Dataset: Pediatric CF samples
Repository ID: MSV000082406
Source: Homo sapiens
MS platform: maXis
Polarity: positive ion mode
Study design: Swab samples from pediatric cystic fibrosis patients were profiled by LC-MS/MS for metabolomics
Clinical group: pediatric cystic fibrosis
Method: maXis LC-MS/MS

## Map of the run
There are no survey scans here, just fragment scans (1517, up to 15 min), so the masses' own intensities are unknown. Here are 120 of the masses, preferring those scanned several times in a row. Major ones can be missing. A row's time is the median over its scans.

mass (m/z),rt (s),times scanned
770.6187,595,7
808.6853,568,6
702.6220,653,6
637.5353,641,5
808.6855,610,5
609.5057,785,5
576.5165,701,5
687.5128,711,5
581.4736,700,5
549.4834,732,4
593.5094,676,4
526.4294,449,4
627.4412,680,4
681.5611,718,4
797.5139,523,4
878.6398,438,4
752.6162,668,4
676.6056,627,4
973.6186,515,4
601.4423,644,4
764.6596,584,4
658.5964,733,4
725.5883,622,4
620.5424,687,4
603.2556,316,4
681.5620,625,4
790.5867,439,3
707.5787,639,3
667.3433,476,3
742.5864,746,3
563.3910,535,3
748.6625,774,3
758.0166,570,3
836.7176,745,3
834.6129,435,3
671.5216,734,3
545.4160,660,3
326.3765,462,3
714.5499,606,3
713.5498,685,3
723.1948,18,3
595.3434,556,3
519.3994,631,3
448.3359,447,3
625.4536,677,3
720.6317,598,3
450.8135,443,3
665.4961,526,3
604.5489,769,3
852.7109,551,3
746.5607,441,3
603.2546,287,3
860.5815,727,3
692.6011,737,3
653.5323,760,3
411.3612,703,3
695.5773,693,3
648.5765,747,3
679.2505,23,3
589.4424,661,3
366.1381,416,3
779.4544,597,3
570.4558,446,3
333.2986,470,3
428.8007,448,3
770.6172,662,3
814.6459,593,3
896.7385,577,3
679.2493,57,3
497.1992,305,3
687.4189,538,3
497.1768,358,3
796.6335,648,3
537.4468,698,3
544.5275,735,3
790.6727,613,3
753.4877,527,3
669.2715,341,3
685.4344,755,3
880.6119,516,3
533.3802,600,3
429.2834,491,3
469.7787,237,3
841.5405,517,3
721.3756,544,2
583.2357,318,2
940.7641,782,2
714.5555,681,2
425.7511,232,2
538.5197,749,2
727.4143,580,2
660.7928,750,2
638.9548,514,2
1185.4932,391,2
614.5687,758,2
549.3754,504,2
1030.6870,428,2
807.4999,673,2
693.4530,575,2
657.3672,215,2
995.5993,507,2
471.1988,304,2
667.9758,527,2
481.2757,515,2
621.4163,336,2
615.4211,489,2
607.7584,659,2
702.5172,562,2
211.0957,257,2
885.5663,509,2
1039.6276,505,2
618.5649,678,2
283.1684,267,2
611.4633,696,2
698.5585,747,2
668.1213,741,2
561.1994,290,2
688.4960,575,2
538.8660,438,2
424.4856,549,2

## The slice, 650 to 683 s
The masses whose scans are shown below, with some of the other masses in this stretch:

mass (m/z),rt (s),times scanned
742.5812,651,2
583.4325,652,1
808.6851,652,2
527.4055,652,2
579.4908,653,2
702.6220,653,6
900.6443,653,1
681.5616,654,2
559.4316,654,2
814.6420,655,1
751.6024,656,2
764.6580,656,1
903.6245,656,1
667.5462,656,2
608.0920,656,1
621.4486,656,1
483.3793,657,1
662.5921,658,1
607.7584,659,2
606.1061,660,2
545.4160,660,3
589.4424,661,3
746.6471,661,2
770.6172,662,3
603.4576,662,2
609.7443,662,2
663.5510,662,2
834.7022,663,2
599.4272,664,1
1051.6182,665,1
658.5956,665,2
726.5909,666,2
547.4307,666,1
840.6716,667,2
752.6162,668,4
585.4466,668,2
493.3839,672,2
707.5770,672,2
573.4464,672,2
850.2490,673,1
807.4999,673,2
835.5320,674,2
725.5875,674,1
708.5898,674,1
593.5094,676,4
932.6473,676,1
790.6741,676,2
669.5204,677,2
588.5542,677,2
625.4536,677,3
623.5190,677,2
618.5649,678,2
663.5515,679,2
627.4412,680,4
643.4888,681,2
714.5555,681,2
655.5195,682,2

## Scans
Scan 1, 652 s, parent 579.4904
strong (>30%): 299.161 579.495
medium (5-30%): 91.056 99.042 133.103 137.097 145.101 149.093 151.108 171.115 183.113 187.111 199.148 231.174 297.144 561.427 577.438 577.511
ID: Small ions: 145.101 C11H13+. No formula scored well. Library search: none.

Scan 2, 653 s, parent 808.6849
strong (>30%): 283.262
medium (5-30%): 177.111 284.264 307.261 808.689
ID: Best ion formula, uncertain: C45H94NO10+. Confidence 0.59.
Annotated peaks: m/z 808.689 C45H94NO10+ (precursor); m/z 307.261 C20H35O2+; m/z 283.262 C18H35O2+
Chance of each structure for C45H90O10 [M+NH4]+: 0.48 CCCCCCCCCCCCCCCC(=O)OCCOCCOCCOCCOCCOCCOCCOCCOCCCCCCCCCCCCC; 0.52 none of these

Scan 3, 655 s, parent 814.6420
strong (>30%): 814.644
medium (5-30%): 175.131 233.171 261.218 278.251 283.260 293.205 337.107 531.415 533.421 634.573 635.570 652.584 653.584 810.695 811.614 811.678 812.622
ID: Best ion formula, uncertain: C46H88NO10+. A better scan would help confirm this.

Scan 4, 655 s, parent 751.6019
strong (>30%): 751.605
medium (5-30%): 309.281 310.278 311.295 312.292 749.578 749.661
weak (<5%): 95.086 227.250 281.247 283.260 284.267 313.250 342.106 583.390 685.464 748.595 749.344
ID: Small ions: 95.086 C7H11+. No formula scored well. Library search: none.

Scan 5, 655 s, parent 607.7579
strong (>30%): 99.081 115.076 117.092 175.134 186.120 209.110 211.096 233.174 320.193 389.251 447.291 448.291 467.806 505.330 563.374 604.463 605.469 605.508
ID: Small ions: 115.076 C6H11O2+. No formula scored well. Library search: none.

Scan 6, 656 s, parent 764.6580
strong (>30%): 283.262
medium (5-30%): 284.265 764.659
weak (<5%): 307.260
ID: Best ion formula, uncertain: C43H90NO9+. Confidence 0.66.
Annotated peaks: m/z 764.659 C43H90NO9+ (precursor); m/z 283.262 C18H35O2+
Chance of each structure for C43H86O9 [M+NH4]+: 0.48 CCCCCCCCCCCCCCCC(=O)OCCOCCOCCOCCOCCOCCOCCOCCCCCCCCCCCCC; 0.52 none of these

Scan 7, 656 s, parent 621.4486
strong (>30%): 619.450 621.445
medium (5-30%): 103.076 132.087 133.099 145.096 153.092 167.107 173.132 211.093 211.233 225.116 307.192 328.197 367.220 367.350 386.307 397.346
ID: Best ion formula, uncertain: C38H62NaO5+. Another ion of the same compound would help confirm this.

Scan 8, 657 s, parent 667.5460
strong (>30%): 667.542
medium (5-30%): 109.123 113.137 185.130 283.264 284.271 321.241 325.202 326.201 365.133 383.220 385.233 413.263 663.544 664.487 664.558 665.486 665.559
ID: No formula scored well. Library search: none.

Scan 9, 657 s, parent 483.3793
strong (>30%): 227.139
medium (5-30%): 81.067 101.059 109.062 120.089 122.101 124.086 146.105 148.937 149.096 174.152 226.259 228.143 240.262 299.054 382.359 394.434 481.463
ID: Small ions: 149.096 C10H13O+, 124.086 C6H10N3+. No formula scored well. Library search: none.

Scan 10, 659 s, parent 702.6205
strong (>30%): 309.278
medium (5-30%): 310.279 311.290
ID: Best ion formula, uncertain: C41H84NO7+. Confidence 0.55.
Annotated peaks: m/z 309.278 C20H37O2+

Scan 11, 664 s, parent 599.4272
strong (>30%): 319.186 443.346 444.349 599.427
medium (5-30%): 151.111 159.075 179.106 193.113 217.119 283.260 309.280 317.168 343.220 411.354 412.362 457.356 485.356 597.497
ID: Best ion formula, uncertain: C37H59O6+. A better scan would help confirm this. Much of the strong signal is not assigned to this ion.

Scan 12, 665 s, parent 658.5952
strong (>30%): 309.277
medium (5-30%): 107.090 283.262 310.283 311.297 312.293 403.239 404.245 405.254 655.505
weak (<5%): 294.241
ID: Formula candidates: C39H80NO6+, score 0.23. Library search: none.

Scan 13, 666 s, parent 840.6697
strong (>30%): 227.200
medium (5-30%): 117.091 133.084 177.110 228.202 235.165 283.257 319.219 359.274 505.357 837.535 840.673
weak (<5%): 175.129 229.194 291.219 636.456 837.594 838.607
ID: Tentatively the lipid HexCer 46:6;O2 (C52H91NO8, [M+H-H2O]+). Confidence 0.57.
Annotated peaks: m/z 840.673 C52H90NO7+ (precursor); m/z 229.194 C17H25+; m/z 227.200 C14H27O2+; m/z 117.091 C6H13O2+

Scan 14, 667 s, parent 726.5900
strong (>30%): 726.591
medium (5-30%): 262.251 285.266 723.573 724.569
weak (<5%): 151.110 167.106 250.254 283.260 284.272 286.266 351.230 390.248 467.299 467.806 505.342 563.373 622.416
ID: Ion formula C42H80NO8+; adduct and structure open. A better scan would help confirm this.

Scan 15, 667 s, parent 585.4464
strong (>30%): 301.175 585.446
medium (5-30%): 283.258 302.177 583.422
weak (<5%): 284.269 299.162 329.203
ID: Best ion formula, uncertain: C37H61O5+. A better scan would help confirm this. Much of the strong signal is not assigned to this ion.

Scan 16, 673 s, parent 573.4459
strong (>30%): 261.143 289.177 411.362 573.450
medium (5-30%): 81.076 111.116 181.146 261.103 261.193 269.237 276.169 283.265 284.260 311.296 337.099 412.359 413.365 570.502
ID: Best ion formula, uncertain: C36H61O5+. A better scan would help confirm this.

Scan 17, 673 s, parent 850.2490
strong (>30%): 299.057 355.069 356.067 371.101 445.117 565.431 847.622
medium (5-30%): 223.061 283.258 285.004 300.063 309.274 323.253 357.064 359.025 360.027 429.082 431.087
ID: Reads as siloxane background ion. A better scan would help confirm this. Confidence 0.93.

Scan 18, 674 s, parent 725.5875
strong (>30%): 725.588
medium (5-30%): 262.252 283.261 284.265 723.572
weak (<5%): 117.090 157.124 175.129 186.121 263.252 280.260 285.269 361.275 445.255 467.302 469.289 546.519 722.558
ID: Best ion formula, uncertain: C41H82NaO8+. Another ion of the same compound would help confirm this.

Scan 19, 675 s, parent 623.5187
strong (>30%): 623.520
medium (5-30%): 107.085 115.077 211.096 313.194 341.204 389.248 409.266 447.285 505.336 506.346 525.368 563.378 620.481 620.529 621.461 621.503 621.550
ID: Small ions: 107.085 C8H11+. No formula scored well. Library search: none.

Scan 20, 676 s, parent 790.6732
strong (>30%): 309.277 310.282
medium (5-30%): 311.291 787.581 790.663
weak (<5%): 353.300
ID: Ion C45H92NO9+, likely [M+NH4]+ of C45H88O9; structure open. A better scan would help confirm this. Confidence 0.74.
Annotated peaks: m/z 309.277 C20H37O2+
Chance of each structure for C45H88O9 [M+NH4]+: 0.15 CCCCCCCCC=CCCCCCCCC(=O)OCCOCCOCCOCCOCCOCCOCCOCCCCCCCCCCCCC (in silico); 0.85 none of these

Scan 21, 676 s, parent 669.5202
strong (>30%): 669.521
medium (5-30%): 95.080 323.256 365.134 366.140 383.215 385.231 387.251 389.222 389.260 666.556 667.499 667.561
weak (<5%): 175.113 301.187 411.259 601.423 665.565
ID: No formula scored well. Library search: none.

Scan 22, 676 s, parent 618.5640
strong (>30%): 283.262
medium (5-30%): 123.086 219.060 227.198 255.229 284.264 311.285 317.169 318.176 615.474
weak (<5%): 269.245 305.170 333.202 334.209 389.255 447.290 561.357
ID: Best ion formula, uncertain: C36H76NO6+. Confidence 0.52.
Annotated peaks: m/z 283.262 C18H35O2+; m/z 269.245 C17H33O2+

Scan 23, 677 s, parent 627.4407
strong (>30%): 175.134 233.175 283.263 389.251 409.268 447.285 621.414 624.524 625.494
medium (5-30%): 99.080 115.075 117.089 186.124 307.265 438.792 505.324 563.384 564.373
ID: Small ions: 115.075 C6H11O2+, 99.080 C6H11O+. No formula scored well. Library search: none.

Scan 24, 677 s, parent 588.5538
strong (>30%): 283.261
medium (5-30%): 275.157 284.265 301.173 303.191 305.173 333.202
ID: Ion C35H74NO5+, likely [M+NH4]+ of C35H70O5; structure open. Confidence 0.84.
Annotated peaks: m/z 283.261 C18H35O2+
Chance of each structure for C35H70O5 [M+NH4]+: 0.52 2-[2-(2-tridecoxyethoxy)ethoxy]ethyl hexadecanoate, CCCCCCCCCCCCCCCC(=O)OCCOCCOCCOCCCCCCCCCCCCC; 0.48 none of these

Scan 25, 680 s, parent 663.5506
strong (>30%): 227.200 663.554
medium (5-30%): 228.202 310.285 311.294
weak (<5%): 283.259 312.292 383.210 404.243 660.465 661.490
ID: Best ion formula, uncertain: C41H75O6+. A better scan would help confirm this. Confidence 0.69.
Annotated peaks: m/z 663.554 C41H75O6+ (precursor); m/z 311.294 C20H39O2+; m/z 227.200 C14H27O2+

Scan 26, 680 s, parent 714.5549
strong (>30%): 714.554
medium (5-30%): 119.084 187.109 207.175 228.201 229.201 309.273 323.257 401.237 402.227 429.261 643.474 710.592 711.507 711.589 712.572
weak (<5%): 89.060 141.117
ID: Small ions: 89.060 C4H9O2+. Often a marker: 89.060 (polyethylene glycol unit); isomers are possible. No formula scored well. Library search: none.

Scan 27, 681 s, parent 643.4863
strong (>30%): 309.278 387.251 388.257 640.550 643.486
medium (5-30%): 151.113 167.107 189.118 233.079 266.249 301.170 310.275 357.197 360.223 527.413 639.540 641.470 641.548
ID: Best ion formula, uncertain: C38H68NaO6+. A better scan would help confirm this.

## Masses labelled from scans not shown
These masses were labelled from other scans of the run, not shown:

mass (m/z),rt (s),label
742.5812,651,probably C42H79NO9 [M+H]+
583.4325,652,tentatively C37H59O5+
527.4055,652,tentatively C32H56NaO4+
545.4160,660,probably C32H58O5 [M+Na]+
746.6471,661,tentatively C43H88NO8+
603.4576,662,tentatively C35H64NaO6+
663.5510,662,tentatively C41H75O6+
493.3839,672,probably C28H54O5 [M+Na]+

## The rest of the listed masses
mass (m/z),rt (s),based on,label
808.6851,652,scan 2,tentatively C45H94NO10+
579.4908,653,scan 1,unassigned
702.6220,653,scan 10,tentatively C41H84NO7+
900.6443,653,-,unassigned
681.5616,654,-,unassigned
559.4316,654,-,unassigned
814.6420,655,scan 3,tentatively C46H88NO10+
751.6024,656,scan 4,unassigned
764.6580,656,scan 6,tentatively C43H90NO9+
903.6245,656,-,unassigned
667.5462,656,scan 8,unassigned
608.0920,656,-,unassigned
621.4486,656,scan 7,tentatively C38H62NaO5+
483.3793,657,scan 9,unassigned
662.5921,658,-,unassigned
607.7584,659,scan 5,unassigned
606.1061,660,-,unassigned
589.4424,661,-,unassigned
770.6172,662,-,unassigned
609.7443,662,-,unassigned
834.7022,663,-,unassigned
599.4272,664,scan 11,tentatively C37H59O6+ (the spectrum may be mixed)
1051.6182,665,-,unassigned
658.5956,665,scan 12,unassigned
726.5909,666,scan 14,probably C42H80NO8+
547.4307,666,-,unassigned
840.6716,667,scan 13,"tentatively HexCer 46:6;O2, C52H91NO8 [M+H-H2O]+"
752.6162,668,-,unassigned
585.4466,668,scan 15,tentatively C37H61O5+ (the spectrum may be mixed)
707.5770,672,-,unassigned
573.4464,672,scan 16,tentatively C36H61O5+
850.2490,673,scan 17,probably a siloxane background ion
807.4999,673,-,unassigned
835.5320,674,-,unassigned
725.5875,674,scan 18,tentatively C41H82NaO8+
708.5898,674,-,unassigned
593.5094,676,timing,probably [M+Na]+ of the molecule that gives 588.5542 (C35H70O5)
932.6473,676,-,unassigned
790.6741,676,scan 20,probably C45H88O9 [M+NH4]+
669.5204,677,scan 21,unassigned
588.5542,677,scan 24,probably C35H70O5 [M+NH4]+
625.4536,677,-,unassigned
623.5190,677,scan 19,unassigned
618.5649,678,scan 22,tentatively C36H76NO6+
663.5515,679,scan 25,tentatively C41H75O6+
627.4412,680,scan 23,unassigned
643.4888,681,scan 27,tentatively C38H68NaO6+
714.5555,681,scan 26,unassigned
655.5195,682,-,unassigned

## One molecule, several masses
- At 677 s, 2 masses probably come from one molecule, C35H70O5: 588.5542 [M+NH4]+ and 593.5094 [M+Na]+.